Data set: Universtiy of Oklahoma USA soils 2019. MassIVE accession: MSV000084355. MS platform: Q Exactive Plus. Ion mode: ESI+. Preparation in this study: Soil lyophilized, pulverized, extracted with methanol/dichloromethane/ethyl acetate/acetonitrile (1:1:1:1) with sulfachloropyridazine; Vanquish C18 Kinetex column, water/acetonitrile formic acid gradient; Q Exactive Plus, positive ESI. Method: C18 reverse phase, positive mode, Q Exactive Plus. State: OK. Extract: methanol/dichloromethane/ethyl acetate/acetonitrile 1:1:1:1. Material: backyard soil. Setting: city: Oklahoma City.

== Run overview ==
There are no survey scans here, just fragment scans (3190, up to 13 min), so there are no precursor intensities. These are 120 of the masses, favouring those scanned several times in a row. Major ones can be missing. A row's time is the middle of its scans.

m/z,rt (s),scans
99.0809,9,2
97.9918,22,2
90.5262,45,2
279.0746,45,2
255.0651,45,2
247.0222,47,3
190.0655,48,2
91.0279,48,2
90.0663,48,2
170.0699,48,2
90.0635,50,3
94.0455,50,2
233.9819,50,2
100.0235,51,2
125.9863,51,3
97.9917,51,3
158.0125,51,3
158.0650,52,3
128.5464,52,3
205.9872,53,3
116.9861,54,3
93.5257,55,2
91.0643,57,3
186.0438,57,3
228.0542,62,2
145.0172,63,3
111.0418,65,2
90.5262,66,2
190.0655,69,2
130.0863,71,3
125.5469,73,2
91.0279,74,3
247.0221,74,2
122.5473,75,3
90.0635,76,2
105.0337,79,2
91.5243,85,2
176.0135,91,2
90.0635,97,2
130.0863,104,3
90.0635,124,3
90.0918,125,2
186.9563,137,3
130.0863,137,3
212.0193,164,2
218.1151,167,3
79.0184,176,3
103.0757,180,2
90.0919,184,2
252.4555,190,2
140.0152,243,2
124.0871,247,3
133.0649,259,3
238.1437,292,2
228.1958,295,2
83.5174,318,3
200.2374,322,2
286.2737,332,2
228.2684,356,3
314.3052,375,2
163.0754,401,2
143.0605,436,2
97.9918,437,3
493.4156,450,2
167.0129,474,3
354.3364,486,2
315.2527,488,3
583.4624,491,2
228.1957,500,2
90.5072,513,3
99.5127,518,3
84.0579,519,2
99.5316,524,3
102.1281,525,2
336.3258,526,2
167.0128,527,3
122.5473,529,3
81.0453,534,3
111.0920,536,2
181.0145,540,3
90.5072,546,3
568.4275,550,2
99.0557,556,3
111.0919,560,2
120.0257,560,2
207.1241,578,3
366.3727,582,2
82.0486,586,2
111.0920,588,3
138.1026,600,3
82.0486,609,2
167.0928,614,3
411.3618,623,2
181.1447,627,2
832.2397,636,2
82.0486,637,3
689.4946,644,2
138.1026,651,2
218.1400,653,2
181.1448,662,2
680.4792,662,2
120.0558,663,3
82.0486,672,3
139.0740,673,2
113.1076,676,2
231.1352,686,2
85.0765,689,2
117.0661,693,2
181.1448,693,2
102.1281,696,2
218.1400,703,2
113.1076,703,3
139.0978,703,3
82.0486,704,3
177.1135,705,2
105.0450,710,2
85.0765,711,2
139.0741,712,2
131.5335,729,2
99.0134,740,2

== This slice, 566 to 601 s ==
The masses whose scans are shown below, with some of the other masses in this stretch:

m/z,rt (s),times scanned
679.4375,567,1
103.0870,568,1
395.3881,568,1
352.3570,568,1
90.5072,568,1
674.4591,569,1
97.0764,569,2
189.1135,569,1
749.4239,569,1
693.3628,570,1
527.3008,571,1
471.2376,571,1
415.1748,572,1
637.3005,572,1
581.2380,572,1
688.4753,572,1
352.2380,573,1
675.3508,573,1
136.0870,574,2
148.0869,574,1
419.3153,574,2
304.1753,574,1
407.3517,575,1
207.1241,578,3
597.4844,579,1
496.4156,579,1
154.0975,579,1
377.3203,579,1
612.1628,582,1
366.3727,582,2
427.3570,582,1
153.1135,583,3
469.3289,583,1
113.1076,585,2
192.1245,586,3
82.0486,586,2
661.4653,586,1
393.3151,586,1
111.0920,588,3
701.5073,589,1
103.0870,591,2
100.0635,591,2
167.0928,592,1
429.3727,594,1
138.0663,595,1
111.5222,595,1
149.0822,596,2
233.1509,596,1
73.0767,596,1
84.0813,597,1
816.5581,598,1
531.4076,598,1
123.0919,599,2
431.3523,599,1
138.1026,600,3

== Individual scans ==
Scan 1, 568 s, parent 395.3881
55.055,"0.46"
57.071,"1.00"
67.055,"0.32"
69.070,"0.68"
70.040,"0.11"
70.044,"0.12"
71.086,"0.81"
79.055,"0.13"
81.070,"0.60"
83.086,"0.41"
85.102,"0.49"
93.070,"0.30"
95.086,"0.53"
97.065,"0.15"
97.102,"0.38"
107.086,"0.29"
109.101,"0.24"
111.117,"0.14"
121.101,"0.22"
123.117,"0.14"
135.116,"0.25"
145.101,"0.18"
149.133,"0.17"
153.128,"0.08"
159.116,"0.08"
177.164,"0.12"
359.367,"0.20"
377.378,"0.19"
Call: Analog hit: FA 22:1 | [M+H]+ | delta +56.0626 | +C4H8. So [M+H]+ of C26H50O2. Most simply C4H8 more (longer chain), position undetermined. Treat the relationship as a lead only.
Fragment ions: 55.055: C4H7+; 57.071: C4H9+; 67.055: C5H7+; 69.070: C5H9+; 71.086: C5H11+; 79.055: C6H7+; 81.070: C6H9+; 83.086: C6H11+; 85.102: C6H13+; 93.070: C7H9+; 95.086: C7H11+; 97.065: C6H9O+; 97.102: C7H13+; 107.086: C8H11+; 109.101: C8H13+; 111.117: C8H15+; 121.101: C9H13+; 123.117: C9H15+; 135.116: C10H15+; 149.133: C11H17+; 153.128: C10H17O+; 177.164: C13H21+; 359.367: C26H47+ (2 H2O lost); 377.378: C26H49O+ (H2O lost)

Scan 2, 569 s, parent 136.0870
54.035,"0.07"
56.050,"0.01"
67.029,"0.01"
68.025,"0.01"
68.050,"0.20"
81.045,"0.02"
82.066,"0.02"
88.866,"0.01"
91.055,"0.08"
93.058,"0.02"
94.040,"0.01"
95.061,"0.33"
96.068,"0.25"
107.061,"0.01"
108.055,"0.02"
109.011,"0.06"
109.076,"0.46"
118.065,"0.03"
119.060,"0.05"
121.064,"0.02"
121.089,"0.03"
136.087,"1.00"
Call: Ion formula C7H10N3+; adduct and structure open. Confidence 1.00.
Fragment ions: 54.035: C3H4N+ (C4H6N2 lost); 68.050: C4H6N+ (C3H4N2 lost); 95.061: C5H7N2+ (C2H3N lost); 108.055: C5H6N3+ (C2H4 lost); 109.076: C6H9N2+ (HCN lost); 119.060: C7H7N2+ (NH3 lost); 136.087: C7H10N3+ (precursor)

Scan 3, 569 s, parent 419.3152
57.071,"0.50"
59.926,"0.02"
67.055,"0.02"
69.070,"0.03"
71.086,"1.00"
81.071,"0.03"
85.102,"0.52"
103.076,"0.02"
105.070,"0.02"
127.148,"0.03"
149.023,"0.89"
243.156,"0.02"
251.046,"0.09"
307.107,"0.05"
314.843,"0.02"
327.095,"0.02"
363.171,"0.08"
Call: Level 4: C26H43O4+.
Fragment ions: 57.071: C4H9+; 71.086: C5H11+; 85.102: C6H13+; 149.023: C8H5O3+

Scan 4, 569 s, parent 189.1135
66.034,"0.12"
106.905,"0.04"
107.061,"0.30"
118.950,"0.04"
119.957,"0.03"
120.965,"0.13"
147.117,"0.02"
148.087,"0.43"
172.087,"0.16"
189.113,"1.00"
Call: Ion formula C10H13N4+; adduct and structure open. Confidence 0.98.
Fragment ions: 66.034: C4H4N+ (C6H9N3 lost); 107.061: C6H7N2+ (C4H6N2 lost); 148.087: C8H10N3+ (C2H3N lost); 172.087: C10H10N3+ (NH3 lost); 189.113: C10H13N4+ (precursor)

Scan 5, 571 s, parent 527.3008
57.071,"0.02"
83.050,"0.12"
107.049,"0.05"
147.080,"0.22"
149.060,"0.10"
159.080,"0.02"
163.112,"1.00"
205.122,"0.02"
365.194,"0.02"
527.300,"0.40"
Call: Formula only (level 4): ion C31H43O7+; adduct uncertain.
Fragment ions: 83.050: C5H7O+; 107.049: C7H7O+; 147.080: C10H11O+; 149.060: C9H9O2+; 163.112: C11H15O+; 527.300: C31H43O7+ (precursor)

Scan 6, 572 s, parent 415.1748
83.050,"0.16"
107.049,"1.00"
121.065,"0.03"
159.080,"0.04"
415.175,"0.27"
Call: Level 4: C23H27O7+.
Fragment ions: 83.050: C5H7O+; 107.049: C7H7O+; 159.080: C11H11O+; 415.175: C23H27O7+ (precursor)

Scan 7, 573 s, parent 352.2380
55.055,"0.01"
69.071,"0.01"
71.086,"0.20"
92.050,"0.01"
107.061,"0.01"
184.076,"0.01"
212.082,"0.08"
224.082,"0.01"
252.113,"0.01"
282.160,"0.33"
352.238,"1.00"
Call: Level 2: C22H29N3O | [M+H]+ | CCC(C)(C)c1cc(-n2nc3ccccc3n2)c(O)c(C(C)(C)CC)c1. (Organoheterocyclic compounds > Azoles).
Fragment ions: 71.086: C5H11+ from *C(C)(C)CC; 92.050: C6H6N+; 107.061: C6H7N2+; 184.076: C12H10NO+ (C10H20N2 lost); 212.082: C12H10N3O+ (C10H20 lost); 224.082: C13H10N3O+ (C9H20 lost); 252.113: C15H14N3O+ (C7H16 lost); 282.160: C17H20N3O+ (C5H10 lost); 352.238: C22H30N3O+ (precursor)

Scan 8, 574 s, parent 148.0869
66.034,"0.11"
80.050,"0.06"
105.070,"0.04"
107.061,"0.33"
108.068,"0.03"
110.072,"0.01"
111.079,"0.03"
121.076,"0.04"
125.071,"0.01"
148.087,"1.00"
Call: Ion formula C8H10N3+; adduct and structure open. Confidence 1.00.
Fragment ions: 66.034: C4H4N+ (C4H6N2 lost); 80.050: C5H6N+ (C3H4N2 lost); 107.061: C6H7N2+ (C2H3N lost); 121.076: C7H9N2+ (HCN lost); 148.087: C8H10N3+ (precursor)

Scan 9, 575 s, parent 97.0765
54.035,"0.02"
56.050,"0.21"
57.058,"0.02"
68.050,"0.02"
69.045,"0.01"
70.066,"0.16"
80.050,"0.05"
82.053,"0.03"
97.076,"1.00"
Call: Ion formula C5H9N2+; adduct and structure open. Confidence 1.00.
Fragment ions: 54.035: C3H4N+ (C2H5N lost); 56.050: C3H6N+ (C2H3N lost); 68.050: C4H6N+ (CH3N lost); 69.045: C3H5N2+ (C2H4 lost); 70.066: C4H8N+ (HCN lost); 80.050: C5H6N+ (NH3 lost); 97.076: C5H9N2+ (precursor)

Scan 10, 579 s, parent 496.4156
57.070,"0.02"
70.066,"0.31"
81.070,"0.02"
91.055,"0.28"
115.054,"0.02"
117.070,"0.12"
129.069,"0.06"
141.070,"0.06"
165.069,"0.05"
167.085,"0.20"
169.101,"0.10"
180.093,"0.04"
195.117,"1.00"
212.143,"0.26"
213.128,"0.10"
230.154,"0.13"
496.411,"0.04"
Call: Tentative composition C33H54NO2+. Confidence 0.63.
Fragment ions: 70.066: C4H8N+; 91.055: C7H7+; 117.070: C9H9+; 129.069: C10H9+; 141.070: C11H9+; 165.069: C13H9+; 167.085: C13H11+; 169.101: C13H13+; 195.117: C15H15+; 212.143: C15H18N+; 213.128: C15H17O+; 230.154: C15H20NO+; 496.411: C33H54NO2+ (precursor)

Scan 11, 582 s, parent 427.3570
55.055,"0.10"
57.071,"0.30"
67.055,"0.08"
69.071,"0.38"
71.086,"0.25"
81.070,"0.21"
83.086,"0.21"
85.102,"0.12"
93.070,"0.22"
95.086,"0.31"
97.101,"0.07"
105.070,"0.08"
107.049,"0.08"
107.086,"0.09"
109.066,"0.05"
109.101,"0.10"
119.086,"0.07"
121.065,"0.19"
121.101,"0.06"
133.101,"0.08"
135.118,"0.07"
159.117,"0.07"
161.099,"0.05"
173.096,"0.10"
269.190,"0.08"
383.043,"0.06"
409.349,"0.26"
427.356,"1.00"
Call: Ion formula C29H47O2+; adduct and structure open. Confidence 1.00. Likely class: Steroids and steroid derivatives.
Fragment ions: 55.055: C4H7+; 57.071: C4H9+; 67.055: C5H7+; 69.071: C5H9+; 71.086: C5H11+; 81.070: C6H9+; 83.086: C6H11+; 85.102: C6H13+; 93.070: C7H9+; 95.086: C7H11+; 97.101: C7H13+; 105.070: C8H9+; 107.049: C7H7O+; 107.086: C8H11+; 109.066: C7H9O+; 109.101: C8H13+; 119.086: C9H11+; 121.065: C8H9O+; 121.101: C9H13+; 133.101: C10H13+; 135.118: C10H15+; 159.117: C12H15+; 173.096: C12H13O+; 269.190: C19H25O+ (C10H22O lost); 409.349: C29H45O+ (H2O lost); 427.356: C29H47O2+ (precursor)

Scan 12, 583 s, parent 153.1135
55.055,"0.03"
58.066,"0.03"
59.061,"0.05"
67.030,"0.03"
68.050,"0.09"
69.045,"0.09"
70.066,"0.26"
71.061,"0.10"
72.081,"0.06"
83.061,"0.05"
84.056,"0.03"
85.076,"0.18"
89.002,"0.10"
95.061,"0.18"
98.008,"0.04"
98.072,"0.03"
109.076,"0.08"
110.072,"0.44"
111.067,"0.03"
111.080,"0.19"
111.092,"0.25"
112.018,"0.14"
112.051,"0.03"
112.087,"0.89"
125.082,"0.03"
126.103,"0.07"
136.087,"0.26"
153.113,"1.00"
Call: Ion formula C7H13N4+; adduct and structure open. Confidence 1.00.
Fragment ions: 59.061: C2H7N2+ (C5H6N2 lost); 68.050: C4H6N+ (C3H7N3 lost); 69.045: C3H5N2+ (C4H8N2 lost); 70.066: C4H8N+ (C3H5N3 lost); 71.061: C3H7N2+ (C4H6N2 lost); 72.081: C4H10N+ (C3H3N3 lost); 83.061: C4H7N2+ (C3H6N2 lost); 85.076: C4H9N2+ (C3H4N2 lost); 95.061: C5H7N2+ (C2H6N2 lost); 109.076: C6H9N2+ (CH4N2 lost); 110.072: C5H8N3+ (C2H5N lost); 111.092: C6H11N2+ (CH2N2 lost); 112.087: C5H10N3+ (C2H3N lost); 126.103: C6H12N3+ (HCN lost); 136.087: C7H10N3+ (NH3 lost); 153.113: C7H13N4+ (precursor)

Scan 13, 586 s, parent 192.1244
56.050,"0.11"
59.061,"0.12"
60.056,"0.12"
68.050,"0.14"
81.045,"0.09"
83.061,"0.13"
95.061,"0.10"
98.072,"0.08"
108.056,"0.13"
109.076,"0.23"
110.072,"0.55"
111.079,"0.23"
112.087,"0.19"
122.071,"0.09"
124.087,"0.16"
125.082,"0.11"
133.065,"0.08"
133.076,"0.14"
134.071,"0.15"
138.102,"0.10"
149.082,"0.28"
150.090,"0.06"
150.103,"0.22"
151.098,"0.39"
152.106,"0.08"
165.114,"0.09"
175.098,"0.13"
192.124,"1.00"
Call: Ion formula C9H14N5+; adduct and structure open. Confidence 0.98.
Fragment ions: 56.050: C3H6N+ (C6H8N4 lost); 59.061: C2H7N2+ (C7H7N3 lost); 68.050: C4H6N+ (C5H8N4 lost); 81.045: C4H5N2+ (C5H9N3 lost); 83.061: C4H7N2+ (C5H7N3 lost); 95.061: C5H7N2+ (C4H7N3 lost); 98.072: C4H8N3+ (C5H6N2 lost); 108.056: C5H6N3+ (C4H8N2 lost); 109.076: C6H9N2+ (C3H5N3 lost); 110.072: C5H8N3+ (C4H6N2 lost); 112.087: C5H10N3+ (C4H4N2 lost); 122.071: C6H8N3+ (C3H6N2 lost); 124.087: C6H10N3+ (C3H4N2 lost); 125.082: C5H9N4+ (C4H5N lost); 133.076: C8H9N2+ (CH5N3 lost); 134.071: C7H8N3+ (C2H6N2 lost); 138.102: C7H12N3+ (C2H2N2 lost); 149.082: C7H9N4+ (C2H5N lost); 150.090: C7H10N4+•; 150.103: C8H12N3+ (CH2N2 lost); 151.098: C7H11N4+ (C2H3N lost); 152.106: C7H12N4+•; 165.114: C8H13N4+ (HCN lost); 175.098: C9H11N4+ (NH3 lost); 192.124: C9H14N5+ (precursor)

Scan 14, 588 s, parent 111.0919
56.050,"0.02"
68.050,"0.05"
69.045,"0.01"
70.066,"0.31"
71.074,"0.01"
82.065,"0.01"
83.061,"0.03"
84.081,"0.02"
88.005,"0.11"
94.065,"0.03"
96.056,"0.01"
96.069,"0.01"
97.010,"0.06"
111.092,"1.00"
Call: Ion formula C6H11N2+; adduct and structure open. Confidence 1.00.
Fragment ions: 56.050: C3H6N+ (C3H5N lost); 68.050: C4H6N+ (C2H5N lost); 69.045: C3H5N2+ (C3H6 lost); 70.066: C4H8N+ (C2H3N lost); 83.061: C4H7N2+ (C2H4 lost); 84.081: C5H10N+ (HCN lost); 94.065: C6H8N+ (NH3 lost); 111.092: C6H11N2+ (precursor)

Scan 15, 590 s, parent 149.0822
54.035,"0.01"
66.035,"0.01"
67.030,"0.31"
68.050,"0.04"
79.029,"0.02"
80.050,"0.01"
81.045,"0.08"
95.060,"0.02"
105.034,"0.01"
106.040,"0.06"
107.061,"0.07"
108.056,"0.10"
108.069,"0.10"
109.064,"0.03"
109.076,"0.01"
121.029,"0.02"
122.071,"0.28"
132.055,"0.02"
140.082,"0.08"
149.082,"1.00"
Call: Ion formula C7H9N4+; adduct and structure open. Confidence 1.00.
Fragment ions: 67.030: C3H3N2+ (C4H6N2 lost); 68.050: C4H6N+ (C3H3N3 lost); 79.029: C4H3N2+ (C3H6N2 lost); 81.045: C4H5N2+ (C3H4N2 lost); 95.060: C5H7N2+ (C2H2N2 lost); 106.040: C5H4N3+ (C2H5N lost); 107.061: C6H7N2+ (CH2N2 lost); 108.056: C5H6N3+ (C2H3N lost); 108.069: C6H8N2+•; 122.071: C6H8N3+ (HCN lost); 132.055: C7H6N3+ (NH3 lost); 149.082: C7H9N4+ (precursor)

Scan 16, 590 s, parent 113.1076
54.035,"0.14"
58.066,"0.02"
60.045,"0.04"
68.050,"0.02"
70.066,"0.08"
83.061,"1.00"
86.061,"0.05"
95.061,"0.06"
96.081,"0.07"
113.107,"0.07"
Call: Likely formula C6H12N2 ([M+H]+, ion C6H13N2+). Confidence 0.96.
Fragment ions: 54.035: C3H4N+ (C3H9N lost); 70.066: C4H8N+ (C2H5N lost); 83.061: C4H7N2+ (C2H6 lost); 96.081: C6H10N+ (NH3 lost); 113.107: C6H13N2+ (precursor)

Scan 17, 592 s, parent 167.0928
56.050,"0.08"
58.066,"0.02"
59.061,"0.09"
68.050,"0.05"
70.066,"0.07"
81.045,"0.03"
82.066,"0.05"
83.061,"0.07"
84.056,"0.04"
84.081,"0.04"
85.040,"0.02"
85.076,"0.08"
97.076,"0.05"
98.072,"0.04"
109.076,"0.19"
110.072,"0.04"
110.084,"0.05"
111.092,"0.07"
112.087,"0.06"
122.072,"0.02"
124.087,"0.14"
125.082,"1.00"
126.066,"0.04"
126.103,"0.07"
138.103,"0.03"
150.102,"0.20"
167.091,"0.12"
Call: Likely formula C7H10N4O ([M+H]+, ion C7H11N4O+). Confidence 0.90. Likely class: Organonitrogen compounds.
Fragment ions: 56.050: C3H6N+ (C4H5N3O lost); 59.061: C2H7N2+ (C5H4N2O lost); 68.050: C4H6N+ (C3H5N3O lost); 70.066: C4H8N+ (C3H3N3O lost); 82.066: C5H8N+ (C2H3N3O lost); 83.061: C4H7N2+ (C3H4N2O lost); 84.056: C3H6N3+ (C4H5NO lost); 84.081: C5H10N+ (C2HN3O lost); 85.076: C4H9N2+ (C3H2N2O lost); 97.076: C5H9N2+ (C2H2N2O lost); 98.072: C4H8N3+ (C3H3NO lost); 109.076: C6H9N2+ (CH2N2O lost); 110.072: C5H8N3+ (C2H3NO lost); 111.092: C6H11N2+ (CN2O lost); 112.087: C5H10N3+ (C2HNO lost); 124.087: C6H10N3+ (HNCO lost); 125.082: C5H9N4+ (C2H2O lost); 167.091: C7H11N4O+ (precursor)
Structure candidates for C7H10N4O [M+H]+, most likely first: CC(=O)Nc1nc(C)nc(C)n1 (in silico), p=0.09; CC(=O)Nc1nnc(C)c(C)n1 (in silico), p=0.05; N-(4-amino-2-methylpyrimidin-5-yl)acetamide, CC(=O)Nc1cnc(C)nc1N, p=0.04; not listed, p=0.82

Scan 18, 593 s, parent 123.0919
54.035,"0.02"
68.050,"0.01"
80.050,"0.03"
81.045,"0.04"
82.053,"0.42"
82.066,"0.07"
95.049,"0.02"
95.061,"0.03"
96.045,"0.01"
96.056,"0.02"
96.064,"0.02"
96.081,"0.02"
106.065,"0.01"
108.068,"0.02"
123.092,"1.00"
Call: Likely formula C7H10N2 ([M+H]+, ion C7H11N2+). Confidence 0.95.
Fragment ions: 54.035: C3H4N+ (C4H7N lost); 80.050: C5H6N+ (C2H5N lost); 81.045: C4H5N2+ (C3H6 lost); 82.066: C5H8N+ (C2H3N lost); 95.061: C5H7N2+ (C2H4 lost); 96.081: C6H10N+ (HCN lost); 123.092: C7H11N2+ (precursor)

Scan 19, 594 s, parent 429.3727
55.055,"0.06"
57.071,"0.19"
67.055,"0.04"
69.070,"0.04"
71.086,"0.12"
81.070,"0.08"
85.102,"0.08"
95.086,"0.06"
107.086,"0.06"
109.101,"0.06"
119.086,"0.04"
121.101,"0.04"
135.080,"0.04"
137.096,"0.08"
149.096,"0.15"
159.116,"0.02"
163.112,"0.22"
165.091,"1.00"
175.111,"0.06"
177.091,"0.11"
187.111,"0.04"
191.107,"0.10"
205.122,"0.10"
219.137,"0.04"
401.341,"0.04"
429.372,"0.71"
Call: Ion formula C29H49O2+; adduct and structure open. Confidence 0.98.
Fragment ions: 55.055: C4H7+; 57.071: C4H9+; 67.055: C5H7+; 71.086: C5H11+; 81.070: C6H9+; 85.102: C6H13+; 95.086: C7H11+; 107.086: C8H11+; 109.101: C8H13+; 119.086: C9H11+; 135.080: C9H11O+; 137.096: C9H13O+; 149.096: C10H13O+; 163.112: C11H15O+; 165.091: C10H13O2+; 175.111: C12H15O+; 177.091: C11H13O2+; 191.107: C12H15O2+; 205.122: C13H17O2+; 401.341: C27H45O2+ (C2H4 lost); 429.372: C29H49O2+ (precursor)

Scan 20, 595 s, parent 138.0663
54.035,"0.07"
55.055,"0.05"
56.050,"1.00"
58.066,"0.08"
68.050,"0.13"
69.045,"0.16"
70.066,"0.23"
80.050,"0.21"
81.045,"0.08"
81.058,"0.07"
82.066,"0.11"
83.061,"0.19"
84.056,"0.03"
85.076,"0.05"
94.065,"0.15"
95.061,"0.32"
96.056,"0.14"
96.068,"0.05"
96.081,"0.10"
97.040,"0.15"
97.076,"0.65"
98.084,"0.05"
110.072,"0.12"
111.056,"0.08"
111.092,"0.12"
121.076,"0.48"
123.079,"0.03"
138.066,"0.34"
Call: Ion formula C6H8N3O+; adduct and structure open. Confidence 1.00.
Fragment ions: 54.035: C3H4N+ (C3H4N2O lost); 55.055: C4H7+ (C2HN3O lost); 56.050: C3H6N+ (C3H2N2O lost); 68.050: C4H6N+ (C2H2N2O lost); 69.045: C3H5N2+ (C3H3NO lost); 70.066: C4H8N+ (C2N2O lost); 80.050: C5H6N+ (CH2N2O lost); 81.045: C4H5N2+ (C2H3NO lost); 82.066: C5H8N+ (CN2O lost); 83.061: C4H7N2+ (C2HNO lost); 95.061: C5H7N2+ (HNCO lost); 96.056: C4H6N3+ (C2H2O lost); 97.040: C4H5N2O+ (C2H3N lost); 110.072: C5H8N3+ (CO lost); 111.056: C5H7N2O+ (HCN lost); 138.066: C6H8N3O+ (precursor)

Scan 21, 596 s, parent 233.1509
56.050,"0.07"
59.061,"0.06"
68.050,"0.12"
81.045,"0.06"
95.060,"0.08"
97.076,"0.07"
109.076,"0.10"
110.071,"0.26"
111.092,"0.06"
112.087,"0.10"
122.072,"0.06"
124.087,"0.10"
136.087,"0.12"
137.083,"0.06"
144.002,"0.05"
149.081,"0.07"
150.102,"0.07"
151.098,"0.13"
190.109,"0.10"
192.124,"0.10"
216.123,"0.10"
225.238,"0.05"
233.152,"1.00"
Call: Ion formula C11H17N6+; adduct and structure open. Confidence 0.93.
Fragment ions: 56.050: C3H6N+ (C8H11N5 lost); 59.061: C2H7N2+ (C9H10N4 lost); 68.050: C4H6N+ (C7H11N5 lost); 81.045: C4H5N2+ (C7H12N4 lost); 95.060: C5H7N2+ (C6H10N4 lost); 97.076: C5H9N2+ (C6H8N4 lost); 109.076: C6H9N2+ (C5H8N4 lost); 110.071: C5H8N3+ (C6H9N3 lost); 111.092: C6H11N2+ (C5H6N4 lost); 112.087: C5H10N3+ (C6H7N3 lost); 122.072: C6H8N3+ (C5H9N3 lost); 124.087: C6H10N3+ (C5H7N3 lost); 136.087: C7H10N3+ (C4H7N3 lost); 137.083: C6H9N4+ (C5H8N2 lost); 151.098: C7H11N4+ (C4H6N2 lost); 190.109: C9H12N5+ (C2H5N lost); 192.124: C9H14N5+ (C2H3N lost); 233.152: C11H17N6+ (precursor)

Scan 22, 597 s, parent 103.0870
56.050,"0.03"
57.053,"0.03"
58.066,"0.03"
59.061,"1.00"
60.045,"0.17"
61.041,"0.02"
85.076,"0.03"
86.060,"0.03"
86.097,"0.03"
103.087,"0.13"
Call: Likely formula C4H10N2O ([M+H]+, ion C4H11N2O+). Confidence 0.92.
Fragment ions: 59.061: C2H7N2+ (C2H4O lost); 60.045: C2H6NO+ (C2H5N lost); 103.087: C4H11N2O+ (precursor)
Structure candidates for C4H10N2O [M+H]+, most likely first: 2,5-dimethyl-1,3,4-oxadiazolidine, CC1NNC(C)O1, p=0.09; 3,5-dimethyl-1,2,4-oxadiazolidine, CC1NOC(C)N1, p=0.03; not listed, p=0.88

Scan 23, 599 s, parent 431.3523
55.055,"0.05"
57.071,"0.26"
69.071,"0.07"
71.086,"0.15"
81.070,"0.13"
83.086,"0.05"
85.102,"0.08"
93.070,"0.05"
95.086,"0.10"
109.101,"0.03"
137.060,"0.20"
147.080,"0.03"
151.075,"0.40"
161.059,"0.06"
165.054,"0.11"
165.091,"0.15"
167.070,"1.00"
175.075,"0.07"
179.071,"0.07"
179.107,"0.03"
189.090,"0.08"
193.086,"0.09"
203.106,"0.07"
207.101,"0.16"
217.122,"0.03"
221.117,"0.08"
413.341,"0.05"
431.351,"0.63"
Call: Ion formula C28H47O3+; adduct and structure open. Confidence 0.99. Likely class: Prenol lipids.
Fragment ions: 55.055: C4H7+; 57.071: C4H9+; 69.071: C5H9+; 71.086: C5H11+; 81.070: C6H9+; 83.086: C6H11+; 85.102: C6H13+; 93.070: C7H9+; 95.086: C7H11+; 137.060: C8H9O2+; 151.075: C9H11O2+; 161.059: C10H9O2+; 165.054: C9H9O3+; 165.091: C10H13O2+; 167.070: C9H11O3+; 175.075: C11H11O2+; 179.071: C10H11O3+; 189.090: C12H13O2+; 193.086: C11H13O3+; 203.106: C13H15O2+; 207.101: C12H15O3+; 221.117: C13H17O3+; 413.341: C28H45O2+ (H2O lost); 431.351: C28H47O3+ (precursor)

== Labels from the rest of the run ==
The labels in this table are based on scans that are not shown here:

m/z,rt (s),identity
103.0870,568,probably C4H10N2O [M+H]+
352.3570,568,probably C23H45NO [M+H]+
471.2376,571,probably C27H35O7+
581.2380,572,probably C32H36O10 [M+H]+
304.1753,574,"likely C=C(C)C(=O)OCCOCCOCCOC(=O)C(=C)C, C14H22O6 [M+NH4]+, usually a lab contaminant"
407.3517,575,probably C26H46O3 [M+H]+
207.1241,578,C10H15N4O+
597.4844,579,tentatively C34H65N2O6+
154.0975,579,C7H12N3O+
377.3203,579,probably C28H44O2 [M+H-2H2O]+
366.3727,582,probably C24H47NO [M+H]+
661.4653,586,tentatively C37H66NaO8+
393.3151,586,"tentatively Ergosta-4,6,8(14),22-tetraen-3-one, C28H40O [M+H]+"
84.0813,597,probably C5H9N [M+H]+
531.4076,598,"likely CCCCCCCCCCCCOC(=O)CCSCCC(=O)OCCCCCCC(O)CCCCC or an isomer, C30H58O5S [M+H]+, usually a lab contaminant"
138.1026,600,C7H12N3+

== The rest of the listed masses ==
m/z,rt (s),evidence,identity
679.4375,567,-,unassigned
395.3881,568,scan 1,probably C26H50O2 [M+H]+
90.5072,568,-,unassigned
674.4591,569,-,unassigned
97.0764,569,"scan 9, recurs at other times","C5H9N2+ (perhaps background, or a peak's tail)"
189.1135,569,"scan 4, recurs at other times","C10H13N4+ (perhaps background, or a peak's tail)"
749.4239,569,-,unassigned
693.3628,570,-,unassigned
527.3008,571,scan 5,C31H43O7+
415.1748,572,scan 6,C23H27O7+
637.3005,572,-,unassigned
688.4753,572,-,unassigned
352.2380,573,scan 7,"putatively CCC(C)(C)c1cc(-n2nc3ccccc3n2)c(O)c(C(C)(C)CC)c1, C22H29N3O [M+H]+, usually a lab contaminant"
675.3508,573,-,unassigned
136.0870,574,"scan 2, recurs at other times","C7H10N3+ (perhaps background, or a peak's tail)"
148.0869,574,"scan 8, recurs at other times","C8H10N3+ (perhaps background, or a peak's tail)"
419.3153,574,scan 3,C26H43O4+
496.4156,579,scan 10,tentatively C33H54NO2+
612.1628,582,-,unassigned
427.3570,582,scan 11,C29H47O2+
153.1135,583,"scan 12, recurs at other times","C7H13N4+ (perhaps background, or a peak's tail)"
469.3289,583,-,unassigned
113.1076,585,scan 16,probably C6H12N2 [M+H]+
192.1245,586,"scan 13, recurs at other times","C9H14N5+ (perhaps background, or a peak's tail)"
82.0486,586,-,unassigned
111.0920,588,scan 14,C6H11N2+
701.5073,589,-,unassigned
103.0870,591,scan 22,probably C4H10N2O [M+H]+
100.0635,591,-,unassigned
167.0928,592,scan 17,probably C7H10N4O [M+H]+
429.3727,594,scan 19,C29H49O2+
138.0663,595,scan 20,C6H8N3O+
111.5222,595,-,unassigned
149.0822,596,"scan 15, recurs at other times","C7H9N4+ (perhaps background, or a peak's tail)"
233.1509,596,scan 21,C11H17N6+
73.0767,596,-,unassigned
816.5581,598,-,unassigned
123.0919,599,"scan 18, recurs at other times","probably C7H10N2 [M+H]+ (perhaps background, or a peak's tail)"
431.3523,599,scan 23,C28H47O3+